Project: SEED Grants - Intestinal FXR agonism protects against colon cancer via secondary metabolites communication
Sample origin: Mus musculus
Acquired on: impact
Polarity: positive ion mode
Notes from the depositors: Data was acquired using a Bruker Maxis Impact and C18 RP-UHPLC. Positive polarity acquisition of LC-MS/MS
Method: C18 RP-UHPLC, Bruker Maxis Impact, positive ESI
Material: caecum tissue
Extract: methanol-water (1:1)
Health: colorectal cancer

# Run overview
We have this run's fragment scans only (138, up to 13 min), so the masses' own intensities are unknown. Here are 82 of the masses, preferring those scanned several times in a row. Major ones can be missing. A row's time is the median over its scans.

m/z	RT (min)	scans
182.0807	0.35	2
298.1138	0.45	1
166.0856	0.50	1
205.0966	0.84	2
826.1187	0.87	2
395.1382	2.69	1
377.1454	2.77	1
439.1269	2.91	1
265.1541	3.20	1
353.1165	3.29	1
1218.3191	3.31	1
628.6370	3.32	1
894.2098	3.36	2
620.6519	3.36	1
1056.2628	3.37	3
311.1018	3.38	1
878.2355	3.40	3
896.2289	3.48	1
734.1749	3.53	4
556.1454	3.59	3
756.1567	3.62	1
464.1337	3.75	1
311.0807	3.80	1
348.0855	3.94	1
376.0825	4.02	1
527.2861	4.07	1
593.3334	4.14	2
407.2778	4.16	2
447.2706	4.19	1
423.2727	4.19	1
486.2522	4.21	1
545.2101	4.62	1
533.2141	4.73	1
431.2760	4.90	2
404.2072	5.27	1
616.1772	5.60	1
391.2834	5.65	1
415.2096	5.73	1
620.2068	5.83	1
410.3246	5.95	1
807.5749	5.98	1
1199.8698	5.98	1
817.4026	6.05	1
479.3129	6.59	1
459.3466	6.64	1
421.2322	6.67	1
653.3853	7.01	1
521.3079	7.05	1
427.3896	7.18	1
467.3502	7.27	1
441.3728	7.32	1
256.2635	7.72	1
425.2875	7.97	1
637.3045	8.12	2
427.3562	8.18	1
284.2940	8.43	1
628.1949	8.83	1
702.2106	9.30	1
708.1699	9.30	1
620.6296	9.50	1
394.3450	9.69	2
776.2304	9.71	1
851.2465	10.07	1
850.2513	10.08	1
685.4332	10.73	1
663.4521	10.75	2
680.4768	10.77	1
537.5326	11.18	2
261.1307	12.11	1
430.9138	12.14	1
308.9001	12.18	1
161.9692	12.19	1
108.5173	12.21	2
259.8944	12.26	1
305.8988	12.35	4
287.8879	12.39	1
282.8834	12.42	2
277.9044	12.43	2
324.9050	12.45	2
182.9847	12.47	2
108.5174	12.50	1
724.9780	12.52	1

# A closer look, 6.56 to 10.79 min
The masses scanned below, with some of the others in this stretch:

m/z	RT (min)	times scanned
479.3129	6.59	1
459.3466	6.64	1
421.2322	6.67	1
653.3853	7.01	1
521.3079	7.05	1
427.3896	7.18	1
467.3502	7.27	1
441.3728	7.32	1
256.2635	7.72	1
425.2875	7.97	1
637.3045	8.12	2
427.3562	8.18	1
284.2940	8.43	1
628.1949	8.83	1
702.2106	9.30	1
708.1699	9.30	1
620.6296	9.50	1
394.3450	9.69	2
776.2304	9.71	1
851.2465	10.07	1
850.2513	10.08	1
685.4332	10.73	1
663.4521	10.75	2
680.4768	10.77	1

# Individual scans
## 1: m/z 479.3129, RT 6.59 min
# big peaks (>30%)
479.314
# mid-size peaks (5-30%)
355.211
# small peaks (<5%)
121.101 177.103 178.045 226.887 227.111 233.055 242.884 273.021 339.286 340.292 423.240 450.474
Tentative composition C29H44NaO4+. A better scan would help confirm this.

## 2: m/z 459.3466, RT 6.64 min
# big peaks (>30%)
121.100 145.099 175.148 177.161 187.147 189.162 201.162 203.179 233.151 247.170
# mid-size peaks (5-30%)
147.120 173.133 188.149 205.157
Ion C29H47O4+, likely [M+H]+ of C29H46O4; structure open.
Peak formulas, by exact mass:
- 121.100 = C9H13+
- 175.148 = C13H19+
- 187.147 = C14H19+
- 189.162 = C14H21+
- 201.162 = C15H21+
- 203.179 = C15H23+
- 247.170 = C16H23O2+

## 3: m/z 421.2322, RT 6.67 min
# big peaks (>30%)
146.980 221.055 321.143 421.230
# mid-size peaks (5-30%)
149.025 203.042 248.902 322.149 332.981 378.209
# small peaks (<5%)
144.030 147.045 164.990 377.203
Ion C18H39NaO7P+, likely [M+Na]+ of C18H39O7P; structure open.
Candidates for C18H39O7P [M+Na]+, with the chance of each:
- Tri(butoxyethyl)phosphate, CCCCOCCOP(=O)(OCCOCCCC)OCCOCCCC (0.17)
- something else (0.83)
Peak formulas, by exact mass:
- 146.980 = C2H5NaO4P+
- 221.055 = C6H15NaO5P+
- 321.143 = C12H27NaO6P+ (C6H12O lost)
- 377.203 = C16H35NaO6P+ (C2H4O lost)
- 421.230 = precursor

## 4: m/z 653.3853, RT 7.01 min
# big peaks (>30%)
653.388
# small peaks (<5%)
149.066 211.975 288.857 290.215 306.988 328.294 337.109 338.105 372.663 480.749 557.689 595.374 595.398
The ion is C33H58NaO11+. This ion alone may not settle the call.

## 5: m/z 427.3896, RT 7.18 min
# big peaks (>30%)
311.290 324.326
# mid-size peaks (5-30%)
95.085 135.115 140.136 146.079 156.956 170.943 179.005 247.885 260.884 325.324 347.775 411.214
Tentatively carboxymethyl-dimethyl-[3-(octadecanoylamino)propyl]azanium, CCCCCCCCCCCCCCCCCC(=O)NCCC[N+](C)(C)CC(=O)[O-] or a related isomer (C25H50N2O3, [M+H]+). A better scan would help confirm this.
Peak formulas, by exact mass:
- 95.085 = C7H11+
- 324.326 = C21H42NO+ (C4H9NO2 lost)

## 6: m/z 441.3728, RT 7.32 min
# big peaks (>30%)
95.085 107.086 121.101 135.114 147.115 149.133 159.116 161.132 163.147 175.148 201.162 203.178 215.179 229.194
The ion is C30H49O2+.
Peak formulas, by exact mass:
- 95.085 = C7H11+
- 121.101 = C9H13+
- 159.116 = C12H15+
- 161.132 = C12H17+
- 163.147 = C12H19+
- 175.148 = C13H19+
- 203.178 = C15H23+
- 215.179 = C16H23+
- 229.194 = C17H25+

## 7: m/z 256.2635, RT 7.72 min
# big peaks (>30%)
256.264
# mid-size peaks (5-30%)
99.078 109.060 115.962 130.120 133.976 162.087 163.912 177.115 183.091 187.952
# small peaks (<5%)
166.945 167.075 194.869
Tentative composition C16H34NO+. A better scan would help confirm this.

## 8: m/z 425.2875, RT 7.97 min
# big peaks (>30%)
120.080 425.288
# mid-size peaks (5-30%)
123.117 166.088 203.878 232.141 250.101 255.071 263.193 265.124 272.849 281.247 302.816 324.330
Fragments with one fitting formula: 123.117 C9H15+, 120.080 C8H10N+. Formula: undetermined. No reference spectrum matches.

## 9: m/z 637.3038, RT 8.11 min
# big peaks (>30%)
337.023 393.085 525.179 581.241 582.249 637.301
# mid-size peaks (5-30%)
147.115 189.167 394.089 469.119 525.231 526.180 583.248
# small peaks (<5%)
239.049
Tentative composition C33H51O8P2+.
Candidates for C33H50O8P2 [M+H]+, with the chance of each:
- CC(C)(C)c1ccc(OP2(=O)OCC3(CO2)COP(=O)(Oc2ccc(C(C)(C)C)cc2C(C)(C)C)OC3)c(C(C)(C)C)c1 (0.47)
- something else (0.53)
Peak formulas, by exact mass:
- 147.115 = C11H15+
- 337.023 = C11H15O8P2+
- 393.085 = C15H23O8P2+
- 525.179 = C25H35O8P2+ (C8H16 lost)
- 525.231 = C30H39O4P2+
- 581.241 = C29H43O8P2+ (C4H8 lost)
- 582.249 = C29H44O8P2+•
- 637.301 = precursor

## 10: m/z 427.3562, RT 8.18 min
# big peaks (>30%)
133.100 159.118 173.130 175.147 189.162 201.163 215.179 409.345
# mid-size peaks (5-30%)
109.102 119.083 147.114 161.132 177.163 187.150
The ion is C29H47O2+.
Peak formulas, by exact mass:
- 109.102 = C8H13+
- 133.100 = C10H13+
- 161.132 = C12H17+
- 175.147 = C13H19+
- 177.163 = C13H21+
- 189.162 = C14H21+
- 201.163 = C15H21+
- 215.179 = C16H23+
- 409.345 = C29H45O+ (H2O lost)

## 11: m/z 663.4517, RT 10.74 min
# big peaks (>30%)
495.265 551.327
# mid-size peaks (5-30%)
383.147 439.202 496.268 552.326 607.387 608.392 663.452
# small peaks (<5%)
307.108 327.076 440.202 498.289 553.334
Putatively Tris(2,4-di-tert-butylphenyl)phosphate (C42H63O4P, [M+H]+): CC(C)(C)c1ccc(OP(=O)(Oc2ccc(C(C)(C)C)cc2C(C)(C)C)Oc2ccc(C(C)(C)C)cc2C(C)(C)C)c(C(C)(C)C)c1.
Peak formulas, by exact mass:
- 327.076 = C18H16O4P+
- 439.202 = C26H32O4P+
- 495.265 = C30H40O4P+ (C12H24 lost)
- 551.327 = C34H48O4P+ (C8H16 lost)
- 607.387 = C38H56O4P+ (C4H8 lost)
- 663.452 = precursor

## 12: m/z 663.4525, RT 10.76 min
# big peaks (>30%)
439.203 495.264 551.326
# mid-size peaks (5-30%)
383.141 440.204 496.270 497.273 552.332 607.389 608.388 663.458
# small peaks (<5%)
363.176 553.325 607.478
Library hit: Tris(2,4-di-tert-butylphenyl)phosphate; C42H63O4P; [M+H]+; CC(C)(C)c1ccc(OP(=O)(Oc2ccc(C(C)(C)C)cc2C(C)(C)C)Oc2ccc(C(C)(C)C)cc2C(C)(C)C)c(C(C)(C)C)c1. No standard was run, so an isomer is possible.
Peak formulas, by exact mass:
- 439.203 = C26H32O4P+
- 495.264 = C30H40O4P+ (C12H24 lost)
- 551.326 = C34H48O4P+ (C8H16 lost)
- 607.389 = C38H56O4P+ (C4H8 lost)
- 663.458 = precursor

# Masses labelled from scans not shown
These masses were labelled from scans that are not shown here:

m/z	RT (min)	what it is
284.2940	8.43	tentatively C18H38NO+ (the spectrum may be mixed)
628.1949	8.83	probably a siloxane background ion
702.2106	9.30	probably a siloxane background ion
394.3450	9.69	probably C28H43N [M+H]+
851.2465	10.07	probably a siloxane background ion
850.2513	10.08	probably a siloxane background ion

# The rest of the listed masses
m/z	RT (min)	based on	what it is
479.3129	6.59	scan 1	tentatively C29H44NaO4+
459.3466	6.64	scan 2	probably C29H46O4 [M+H]+
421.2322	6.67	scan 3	probably C18H39O7P [M+Na]+
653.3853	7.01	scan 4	probably C33H58NaO11+
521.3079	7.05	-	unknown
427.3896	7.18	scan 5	tentatively carboxymethyl-dimethyl-[3-(octadecanoylamino)propyl]azanium or an isomer, C25H50N2O3 [M+H]+, usually a lab contaminant
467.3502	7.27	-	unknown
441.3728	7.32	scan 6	C30H49O2+
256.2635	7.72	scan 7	tentatively C16H34NO+
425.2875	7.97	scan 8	unknown
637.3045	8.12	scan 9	tentatively C33H51O8P2+
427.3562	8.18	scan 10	C29H47O2+
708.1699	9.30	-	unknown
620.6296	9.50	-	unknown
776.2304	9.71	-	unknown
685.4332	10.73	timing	probably [M+Na]+ of the molecule that gives 663.4521 (putatively Tris(2,4-di-tert-butylphenyl)phosphate), usually a lab contaminant
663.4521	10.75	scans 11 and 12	putatively Tris(2,4-di-tert-butylphenyl)phosphate, C42H63O4P [M+H]+, usually a lab contaminant
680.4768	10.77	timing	probably [M+NH4]+ of the molecule that gives 663.4521 (putatively Tris(2,4-di-tert-butylphenyl)phosphate), usually a lab contaminant

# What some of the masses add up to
- At 10.75 min, 3 masses probably come from one molecule, putatively Tris(2,4-di-tert-butylphenyl)phosphate (C42H63O4P), usually a lab contaminant: 663.4521 [M+H]+, 685.4332 [M+Na]+ and 680.4768 [M+NH4]+.